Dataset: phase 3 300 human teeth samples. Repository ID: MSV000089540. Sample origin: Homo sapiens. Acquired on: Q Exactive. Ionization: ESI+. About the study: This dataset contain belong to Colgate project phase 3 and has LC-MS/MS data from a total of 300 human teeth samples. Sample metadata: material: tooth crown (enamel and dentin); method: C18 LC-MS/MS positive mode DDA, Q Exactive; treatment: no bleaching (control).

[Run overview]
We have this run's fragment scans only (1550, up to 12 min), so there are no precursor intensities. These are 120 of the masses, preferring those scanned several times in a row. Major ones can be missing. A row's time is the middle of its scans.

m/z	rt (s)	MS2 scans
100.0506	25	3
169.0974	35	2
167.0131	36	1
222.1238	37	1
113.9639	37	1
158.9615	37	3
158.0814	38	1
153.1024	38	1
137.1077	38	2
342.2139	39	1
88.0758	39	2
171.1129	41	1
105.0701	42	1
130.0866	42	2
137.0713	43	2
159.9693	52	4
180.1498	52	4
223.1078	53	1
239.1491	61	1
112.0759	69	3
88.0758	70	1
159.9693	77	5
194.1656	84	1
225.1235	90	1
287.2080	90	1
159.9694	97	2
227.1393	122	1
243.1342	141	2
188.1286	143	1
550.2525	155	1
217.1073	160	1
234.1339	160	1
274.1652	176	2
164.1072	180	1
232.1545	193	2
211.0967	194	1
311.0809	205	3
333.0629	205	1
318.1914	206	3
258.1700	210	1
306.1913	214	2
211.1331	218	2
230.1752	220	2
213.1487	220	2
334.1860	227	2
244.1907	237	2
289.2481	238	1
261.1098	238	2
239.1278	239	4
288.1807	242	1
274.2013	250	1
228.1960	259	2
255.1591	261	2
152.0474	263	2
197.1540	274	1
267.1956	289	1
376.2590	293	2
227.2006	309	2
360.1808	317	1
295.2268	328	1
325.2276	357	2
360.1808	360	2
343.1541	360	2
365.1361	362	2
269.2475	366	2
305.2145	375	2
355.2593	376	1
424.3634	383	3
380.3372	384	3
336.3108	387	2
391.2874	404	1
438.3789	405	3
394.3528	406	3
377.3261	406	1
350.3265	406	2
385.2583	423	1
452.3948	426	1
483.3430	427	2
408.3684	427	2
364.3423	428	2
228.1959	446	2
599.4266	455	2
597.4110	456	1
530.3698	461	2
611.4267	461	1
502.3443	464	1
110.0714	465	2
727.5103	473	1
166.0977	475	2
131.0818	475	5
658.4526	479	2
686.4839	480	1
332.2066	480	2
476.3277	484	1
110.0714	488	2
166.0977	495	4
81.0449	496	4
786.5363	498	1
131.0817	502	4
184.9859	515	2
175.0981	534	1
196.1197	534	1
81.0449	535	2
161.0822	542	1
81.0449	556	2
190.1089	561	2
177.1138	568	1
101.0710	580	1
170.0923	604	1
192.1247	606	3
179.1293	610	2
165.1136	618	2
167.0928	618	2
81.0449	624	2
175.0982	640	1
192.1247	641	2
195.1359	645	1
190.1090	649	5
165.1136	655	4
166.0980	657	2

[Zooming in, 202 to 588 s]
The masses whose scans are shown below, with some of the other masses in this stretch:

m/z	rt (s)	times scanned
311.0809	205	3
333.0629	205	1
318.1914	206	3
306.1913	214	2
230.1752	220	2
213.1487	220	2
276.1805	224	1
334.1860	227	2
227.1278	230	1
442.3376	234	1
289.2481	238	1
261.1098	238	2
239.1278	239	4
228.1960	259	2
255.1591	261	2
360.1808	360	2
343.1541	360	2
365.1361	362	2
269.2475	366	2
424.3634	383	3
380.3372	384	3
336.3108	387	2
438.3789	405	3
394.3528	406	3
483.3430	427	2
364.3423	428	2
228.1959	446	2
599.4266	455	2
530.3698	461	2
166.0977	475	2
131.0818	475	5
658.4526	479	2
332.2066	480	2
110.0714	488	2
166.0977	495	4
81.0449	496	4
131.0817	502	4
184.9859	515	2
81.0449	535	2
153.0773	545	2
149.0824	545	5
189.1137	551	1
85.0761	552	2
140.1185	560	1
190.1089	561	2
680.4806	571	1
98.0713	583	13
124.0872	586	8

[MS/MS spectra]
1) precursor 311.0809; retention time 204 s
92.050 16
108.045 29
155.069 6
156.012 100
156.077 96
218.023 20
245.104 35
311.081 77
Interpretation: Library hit: Sulfadimethoxine; C12H14N4O4S; [M+H]+; COc1cc(NS(=O)(=O)c2ccc(N)cc2)nc(OC)n1. Alternative with the same formula: Sulfadoxine (COc1ncnc(NS(=O)(=O)c2ccc(N)cc2)c1OC).
Assigned peaks: 311.081 precursor; 245.104 C12H13N4O2+ (loss of H2O2S); 218.023 C6H8N3O4S+ (loss of C6H7N); 156.077 C6H10N3O2+ (loss of C6H5NO2S); 156.012 C6H6NO2S+ (loss of C6H9N3O2); 108.045 C6H6NO+; 92.050 C6H6N+

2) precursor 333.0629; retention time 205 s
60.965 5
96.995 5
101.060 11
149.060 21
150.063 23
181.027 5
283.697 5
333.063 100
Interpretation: Comes out with scan 1, and the two masses fit one molecule, C12H14N4O4S, as [M+H]+ there and [M+Na]+ here. [M+Na]+ of C12H14N4O4S, probably Sulfadimethoxine, COc1cc(NS(=O)(=O)c2ccc(N)cc2)nc(OC)n1. (p = 0.74). Likely class: Benzene and substituted derivatives. This ion alone may not settle the call.
Assigned peaks: 333.063 precursor; 181.027 C10H6NaO2+ (loss of C2H8N4O2S); 150.063 C5H9N3NaO+ (loss of C7H5NO3S); 149.060 C9H9O2+ (loss of C3H5N4NaO2S); 101.060 C5H9O2+; 96.995 CH5O3S+

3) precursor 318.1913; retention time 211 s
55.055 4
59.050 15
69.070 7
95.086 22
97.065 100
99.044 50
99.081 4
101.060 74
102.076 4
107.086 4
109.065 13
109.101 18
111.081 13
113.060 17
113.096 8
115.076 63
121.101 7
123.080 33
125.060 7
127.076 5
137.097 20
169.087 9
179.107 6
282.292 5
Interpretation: Likely formula C15H24O6 ([M+NH4]+, ion C15H28NO6+). (p = 0.90).
Assigned peaks: 169.087 C9H13O3+ (loss of C6H15NO3); 137.097 C9H13O+ (loss of C6H15NO5); 127.076 C7H11O2+ (loss of C8H17NO4); 125.060 C7H9O2+ (loss of C8H19NO4); 123.080 C8H11O+ (loss of C7H17NO5); 121.101 C9H13+ (loss of C6H15NO6); 115.076 C6H11O2+; 113.096 C7H13O+; 113.060 C6H9O2+; 111.081 C7H11O+; 109.101 C8H13+; 109.065 C7H9O+; 107.086 C8H11+; 101.060 C5H9O2+; 99.081 C6H11O+; 99.044 C5H7O2+; 97.065 C6H9O+; 95.086 C7H11+; 69.070 C5H9+; 59.050 C3H7O+; 55.055 C4H7+
Possible structures for C15H24O6 [M+NH4]+ (probability): 11% CC=COC1C(C2COC(C)(C)O2)OC2OC(C)(C)OC21; 89% not listed

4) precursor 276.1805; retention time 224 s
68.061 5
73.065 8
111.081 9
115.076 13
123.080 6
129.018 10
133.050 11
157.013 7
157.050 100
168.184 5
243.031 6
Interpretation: Best ion formula, uncertain: C13H26NO5+. Much of the strong signal is not assigned to this ion.

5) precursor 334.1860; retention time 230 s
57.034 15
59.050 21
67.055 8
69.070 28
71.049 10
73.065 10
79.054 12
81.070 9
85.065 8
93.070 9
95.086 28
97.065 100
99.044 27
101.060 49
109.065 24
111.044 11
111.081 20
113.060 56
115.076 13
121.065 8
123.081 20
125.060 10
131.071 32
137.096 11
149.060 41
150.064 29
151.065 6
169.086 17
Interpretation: Likely formula C15H24O7 ([M+NH4]+, ion C15H28NO7+). (p = 0.89).
Assigned peaks: 169.086 C9H13O3+ (loss of C6H15NO4); 149.060 C9H9O2+; 137.096 C9H13O+ (loss of C6H15NO6); 131.071 C6H11O3+; 125.060 C7H9O2+; 123.081 C8H11O+; 121.065 C8H9O+; 115.076 C6H11O2+; 113.060 C6H9O2+; 111.081 C7H11O+; 111.044 C6H7O2+; 109.065 C7H9O+; 101.060 C5H9O2+; 99.044 C5H7O2+; 97.065 C6H9O+; 95.086 C7H11+; 93.070 C7H9+; 85.065 C5H9O+; 81.070 C6H9+; 79.054 C6H7+; 73.065 C4H9O+; 71.049 C4H7O+; 69.070 C5H9+; 67.055 C5H7+; 59.050 C3H7O+; 57.034 C3H5O+
Possible structures for C15H24O7 [M+NH4]+ (probability): 11% CC1(C)OCC(C2OC(C)(C)OC2C2OC(C)(C)OC2=O)O1; 89% not listed

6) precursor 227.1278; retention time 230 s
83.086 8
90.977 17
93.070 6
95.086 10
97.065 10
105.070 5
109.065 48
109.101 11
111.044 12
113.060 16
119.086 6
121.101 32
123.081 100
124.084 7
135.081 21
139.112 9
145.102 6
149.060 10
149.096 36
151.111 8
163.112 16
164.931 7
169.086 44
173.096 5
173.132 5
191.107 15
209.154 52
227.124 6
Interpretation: Likely formula C12H18O4 ([M+H]+, ion C12H19O4+). (p = 0.82).
Assigned peaks: 191.107 C12H15O2+ (loss of 2 H2O); 173.096 C12H13O+ (loss of 3 H2O); 169.086 C9H13O3+ (loss of C3H6O); 163.112 C11H15O+ (loss of CH2O2 + H2O); 151.111 C10H15O+ (loss of C2H4O3); 149.096 C10H13O+ (loss of C2H6O3); 149.060 C9H9O2+; 145.102 C11H13+; 139.112 C9H15O+ (loss of C3H4O3); 135.081 C9H11O+ (loss of C3H8O3); 123.081 C8H11O+ (loss of C4H8O3); 121.101 C9H13+ (loss of C3H6O4); 119.086 C9H11+ (loss of C3H8O4); 113.060 C6H9O2+ (loss of C6H10O2); 111.044 C6H7O2+ (loss of C6H12O2); 109.101 C8H13+ (loss of C4H6O4); 109.065 C7H9O+ (loss of C5H10O3); 105.070 C8H9+ (loss of C4H10O4); 97.065 C6H9O+ (loss of C6H10O3); 95.086 C7H11+ (loss of C5H8O4); 93.070 C7H9+ (loss of C5H10O4); 83.086 C6H11+ (loss of C6H8O4)

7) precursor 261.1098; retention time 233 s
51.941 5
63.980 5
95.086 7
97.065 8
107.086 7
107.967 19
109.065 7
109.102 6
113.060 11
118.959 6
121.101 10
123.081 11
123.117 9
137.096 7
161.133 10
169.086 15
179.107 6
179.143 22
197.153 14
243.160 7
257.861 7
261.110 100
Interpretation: Likely formula C13H18O4 ([M+Na]+, ion C13H18NaO4+). A better scan would help confirm this. (p = 0.75).
Assigned peaks: 261.110 precursor; 179.107 C11H15O2+ (loss of C2H3NaO2); 169.086 C9H13O3+ (loss of C4H5NaO); 137.096 C9H13O+ (loss of C4H5NaO3); 123.117 C9H15+ (loss of C4H3NaO4); 123.081 C8H11O+ (loss of C5H7NaO3); 121.101 C9H13+ (loss of C4H5NaO4); 113.060 C6H9O2+ (loss of C7H9NaO2); 109.102 C8H13+ (loss of C5H5NaO4); 109.065 C7H9O+ (loss of C6H9NaO3); 107.086 C8H11+ (loss of C5H7NaO4); 97.065 C6H9O+ (loss of C7H9NaO3); 95.086 C7H11+ (loss of C6H7NaO4)

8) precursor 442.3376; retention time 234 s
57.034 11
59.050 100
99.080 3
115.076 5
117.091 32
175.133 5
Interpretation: [M+NH4]+ of C21H44O8, probably PPG (7), CC(O)COC(C)COC(C)COC(C)COC(C)COC(C)COC(C)CO. (p = 0.85). Likely class: Organooxygen compounds.
Assigned peaks: 175.133 C9H19O3+; 117.091 C6H13O2+; 115.076 C6H11O2+; 59.050 C3H7O+; 57.034 C3H5O+
Possible structures for C21H44O8 [M+NH4]+ (probability): 85% PPG (7), CC(O)COC(C)COC(C)COC(C)COC(C)COC(C)COC(C)CO; 3% CC(O)COCC(C)OCC(C)OCC(C)OCC(C)OCC(C)OCC(C)O; 12% not listed

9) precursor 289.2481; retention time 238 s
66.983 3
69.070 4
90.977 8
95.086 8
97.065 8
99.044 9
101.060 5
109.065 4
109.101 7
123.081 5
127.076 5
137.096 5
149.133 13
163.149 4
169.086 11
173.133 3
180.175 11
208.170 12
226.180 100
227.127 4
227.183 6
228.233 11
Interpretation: Formula candidates: C15H33N2O3+, score 0.26.

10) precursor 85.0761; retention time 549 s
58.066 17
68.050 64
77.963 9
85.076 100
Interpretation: Likely formula C4H8N2 ([M+H]+, ion C4H9N2+). (p = 0.89).
Assigned peaks: 85.076 precursor; 68.050 C4H6N+ (loss of NH3); 58.066 C3H8N+ (loss of HCN)

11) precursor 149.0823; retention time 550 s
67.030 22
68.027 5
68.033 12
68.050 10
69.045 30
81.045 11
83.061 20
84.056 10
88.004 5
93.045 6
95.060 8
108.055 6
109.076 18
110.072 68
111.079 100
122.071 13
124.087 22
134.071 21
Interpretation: Best ion formula, uncertain: C7H9N4+. (p = 0.90).
Assigned peaks: 122.071 C6H8N3+ (loss of HCN); 110.072 C5H8N3+ (loss of C2HN); 109.076 C6H9N2+ (loss of CN2); 108.055 C5H6N3+ (loss of C2H3N); 95.060 C5H7N2+ (loss of C2H2N2); 93.045 C5H5N2+ (loss of C2H4N2); 84.056 C3H6N3+ (loss of C4H3N); 83.061 C4H7N2+ (loss of C3H2N2); 81.045 C4H5N2+ (loss of C3H4N2); 69.045 C3H5N2+ (loss of C4H4N2); 68.050 C4H6N+ (loss of C3H3N3); 67.030 C3H3N2+ (loss of C4H6N2)

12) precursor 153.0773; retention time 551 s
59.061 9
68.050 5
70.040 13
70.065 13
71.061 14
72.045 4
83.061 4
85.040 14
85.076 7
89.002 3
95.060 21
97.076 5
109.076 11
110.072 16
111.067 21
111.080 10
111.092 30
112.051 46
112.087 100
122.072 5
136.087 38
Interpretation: Best ion formula, uncertain: C6H9N4O+.

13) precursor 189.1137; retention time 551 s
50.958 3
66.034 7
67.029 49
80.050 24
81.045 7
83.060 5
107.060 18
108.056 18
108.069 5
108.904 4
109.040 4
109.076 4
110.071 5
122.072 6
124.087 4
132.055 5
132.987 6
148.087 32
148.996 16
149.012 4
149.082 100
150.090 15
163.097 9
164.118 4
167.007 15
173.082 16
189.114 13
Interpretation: Ion formula C10H13N4+; adduct and structure open. A better scan would help confirm this. (p = 0.95).
Assigned peaks: 189.114 precursor; 173.082 C9H9N4+ (loss of CH4); 163.097 C8H11N4+ (loss of C2H2); 150.090 C7H10N4+•; 149.082 C7H9N4+ (loss of C3H4); 148.087 C8H10N3+ (loss of C2H3N); 132.055 C7H6N3+ (loss of C3H7N); 122.072 C6H8N3+ (loss of C4H5N); 110.071 C5H8N3+ (loss of C5H5N); 109.076 C6H9N2+ (loss of C4H4N2); 108.056 C5H6N3+ (loss of C5H7N); 107.060 C6H7N2+ (loss of C4H6N2); 83.060 C4H7N2+ (loss of C6H6N2); 81.045 C4H5N2+ (loss of C6H8N2); 80.050 C5H6N+ (loss of C5H7N3); 67.029 C3H3N2+ (loss of C7H10N2); 66.034 C4H4N+ (loss of C6H9N3)

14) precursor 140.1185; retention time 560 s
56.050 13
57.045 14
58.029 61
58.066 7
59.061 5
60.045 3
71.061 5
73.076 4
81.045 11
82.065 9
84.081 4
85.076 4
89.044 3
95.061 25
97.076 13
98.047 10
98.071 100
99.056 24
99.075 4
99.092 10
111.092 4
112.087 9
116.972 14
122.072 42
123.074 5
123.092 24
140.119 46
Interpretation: Likely formula C7H13N3 ([M+H]+, ion C7H14N3+). (p = 0.84).
Assigned peaks: 140.119 precursor; 123.092 C7H11N2+ (loss of NH3); 112.087 C5H10N3+ (loss of C2H4); 99.092 C5H11N2+ (loss of C2H3N); 98.071 C4H8N3+ (loss of C3H6); 97.076 C5H9N2+ (loss of C2H5N); 95.061 C5H7N2+ (loss of C2H7N); 85.076 C4H9N2+ (loss of C3H5N); 84.081 C5H10N+ (loss of C2H4N2); 82.065 C5H8N+ (loss of C2H6N2); 81.045 C4H5N2+ (loss of C3H9N); 73.076 C3H9N2+ (loss of C4H5N); 71.061 C3H7N2+ (loss of C4H7N); 59.061 C2H7N2+ (loss of C5H7N); 58.066 C3H8N+ (loss of C4H6N2); 57.045 C2H5N2+ (loss of C5H9N); 56.050 C3H6N+ (loss of C4H8N2)

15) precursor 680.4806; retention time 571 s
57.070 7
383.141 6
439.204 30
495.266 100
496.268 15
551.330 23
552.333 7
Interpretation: [M+NH4]+ of C42H63O4P; a weak lead is Tris(2,4-di-tert-butylphenyl)phosphate, CC(C)(C)c1ccc(OP(=O)(Oc2ccc(C(C)(C)C)cc2C(C)(C)C)Oc2ccc(C(C)(C)C)cc2C(C)(C)C)c(C(C)(C)C)c1 or something close to it. (p = 0.62).
Assigned peaks: 551.330 C34H48O4P+ (loss of C8H19N); 495.266 C30H40O4P+ (loss of C12H27N); 439.204 C26H32O4P+; 383.141 C22H24O4P+; 57.070 C4H9+
Possible structures for C42H63O4P [M+NH4]+ (probability): 47% Tris(2,4-di-tert-butylphenyl)phosphate, CC(C)(C)c1ccc(OP(=O)(Oc2ccc(C(C)(C)C)cc2C(C)(C)C)Oc2ccc(C(C)(C)C)cc2C(C)(C)C)c(C(C)(C)C)c1; 3% tris(3,5-ditert-butylphenyl) phosphate, CC(C)(C)c1cc(OP(=O)(Oc2cc(C(C)(C)C)cc(C(C)(C)C)c2)Oc2cc(C(C)(C)C)cc(C(C)(C)C)c2)cc(C(C)(C)C)c1; 50% not listed

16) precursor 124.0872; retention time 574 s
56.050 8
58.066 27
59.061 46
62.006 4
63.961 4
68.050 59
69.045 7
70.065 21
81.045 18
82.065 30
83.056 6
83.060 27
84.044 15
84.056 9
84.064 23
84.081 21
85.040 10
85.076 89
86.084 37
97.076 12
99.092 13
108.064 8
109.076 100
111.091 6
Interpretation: Ion formula C6H10N3+; adduct and structure open. (p = 0.92).
Assigned peaks: 97.076 C5H9N2+ (loss of HCN); 85.076 C4H9N2+ (loss of C2HN); 84.081 C5H10N+ (loss of CN2); 84.056 C3H6N3+ (loss of C3H4); 83.060 C4H7N2+ (loss of C2H3N); 82.065 C5H8N+ (loss of CH2N2); 81.045 C4H5N2+ (loss of C2H5N); 70.065 C4H8N+ (loss of C2H2N2); 69.045 C3H5N2+ (loss of C3H5N); 68.050 C4H6N+ (loss of C2H4N2); 59.061 C2H7N2+ (loss of C4H3N); 58.066 C3H8N+ (loss of C3H2N2); 56.050 C3H6N+ (loss of C3H4N2)

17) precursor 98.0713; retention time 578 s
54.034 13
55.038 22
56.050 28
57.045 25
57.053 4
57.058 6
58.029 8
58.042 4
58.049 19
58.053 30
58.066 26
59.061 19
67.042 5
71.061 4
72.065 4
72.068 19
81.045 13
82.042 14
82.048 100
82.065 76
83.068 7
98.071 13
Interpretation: Ion formula C4H8N3+; adduct and structure open. Much of the strong signal is not assigned to this ion.

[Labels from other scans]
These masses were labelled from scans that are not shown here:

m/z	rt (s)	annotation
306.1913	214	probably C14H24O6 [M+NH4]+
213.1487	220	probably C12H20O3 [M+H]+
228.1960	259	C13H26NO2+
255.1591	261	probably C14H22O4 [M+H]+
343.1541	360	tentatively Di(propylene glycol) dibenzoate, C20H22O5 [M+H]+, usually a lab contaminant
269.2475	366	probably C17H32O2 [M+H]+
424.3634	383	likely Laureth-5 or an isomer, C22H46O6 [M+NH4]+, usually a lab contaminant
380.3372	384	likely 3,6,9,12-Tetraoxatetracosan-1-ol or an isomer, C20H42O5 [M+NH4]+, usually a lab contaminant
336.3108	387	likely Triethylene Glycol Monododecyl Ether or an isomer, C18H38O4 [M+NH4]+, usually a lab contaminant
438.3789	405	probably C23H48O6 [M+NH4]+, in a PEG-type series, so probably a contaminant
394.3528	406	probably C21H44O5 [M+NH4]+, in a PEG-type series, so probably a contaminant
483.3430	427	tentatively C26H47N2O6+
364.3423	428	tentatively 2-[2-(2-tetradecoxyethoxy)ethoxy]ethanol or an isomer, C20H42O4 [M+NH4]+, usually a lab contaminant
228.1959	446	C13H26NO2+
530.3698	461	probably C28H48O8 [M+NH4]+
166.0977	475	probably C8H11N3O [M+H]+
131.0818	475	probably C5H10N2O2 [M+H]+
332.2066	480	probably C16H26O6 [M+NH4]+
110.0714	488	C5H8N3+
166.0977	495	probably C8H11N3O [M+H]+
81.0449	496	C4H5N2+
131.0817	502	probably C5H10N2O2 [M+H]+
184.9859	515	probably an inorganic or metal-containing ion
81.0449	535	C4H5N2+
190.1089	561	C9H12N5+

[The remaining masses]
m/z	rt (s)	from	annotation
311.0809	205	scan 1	putatively Sulfadimethoxine or an isomer, C12H14N4O4S [M+H]+, often an added standard
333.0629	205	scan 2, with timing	probably [M+Na]+ of the molecule that gives 311.0809 (putatively Sulfadimethoxine or an isomer), often an added standard
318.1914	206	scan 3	probably C15H24O6 [M+NH4]+
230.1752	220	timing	probably [M+NH4]+ of the molecule that gives 213.1487 (C12H20O3)
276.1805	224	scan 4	tentatively C13H26NO5+ (the spectrum may be mixed)
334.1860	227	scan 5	probably C15H24O7 [M+NH4]+
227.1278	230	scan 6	probably C12H18O4 [M+H]+
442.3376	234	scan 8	likely PPG (7), C21H44O8 [M+NH4]+, usually a lab contaminant
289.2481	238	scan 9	unknown
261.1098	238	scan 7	probably C13H18O4 [M+Na]+
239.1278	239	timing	probably [M+H]+ of the molecule that gives 261.1098 (C13H18O4)
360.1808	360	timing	probably [M+NH4]+ of the molecule that gives 343.1541 (tentatively Di(propylene glycol) dibenzoate), usually a lab contaminant
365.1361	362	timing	probably [M+Na]+ of the molecule that gives 343.1541 (tentatively Di(propylene glycol) dibenzoate), usually a lab contaminant
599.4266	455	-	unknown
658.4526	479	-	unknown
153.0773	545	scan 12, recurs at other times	tentatively C6H9N4O+ (perhaps background, or a peak's tail)
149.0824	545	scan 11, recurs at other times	tentatively C7H9N4+ (perhaps background, or a peak's tail)
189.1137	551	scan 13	probably C10H13N4+
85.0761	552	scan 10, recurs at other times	probably C4H8N2 [M+H]+ (perhaps background, or a peak's tail)
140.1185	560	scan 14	probably C7H13N3 [M+H]+
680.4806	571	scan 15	tentatively Tris(2,4-di-tert-butylphenyl)phosphate or an isomer, C42H63O4P [M+NH4]+, usually a lab contaminant
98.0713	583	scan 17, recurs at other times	probably C4H8N3+ (the spectrum may be mixed) (perhaps background, or a peak's tail)
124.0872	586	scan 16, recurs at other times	C6H10N3+ (perhaps background, or a peak's tail)

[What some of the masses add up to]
- At 205 s, 2 masses probably come from one molecule, putatively Sulfadimethoxine or an isomer (C12H14N4O4S), often an added standard: 311.0809 [M+H]+ and 333.0629 [M+Na]+.
- At 220 s, 2 masses probably come from one molecule, C12H20O3: 213.1487 [M+H]+ and 230.1752 [M+NH4]+.
- At 238 s, 2 masses probably come from one molecule, C13H18O4: 261.1098 [M+Na]+ and 239.1278 [M+H]+.
- At 360 s, 3 masses probably come from one molecule, tentatively Di(propylene glycol) dibenzoate (C20H22O5), usually a lab contaminant: 343.1541 [M+H]+, 365.1361 [M+Na]+ and 360.1808 [M+NH4]+.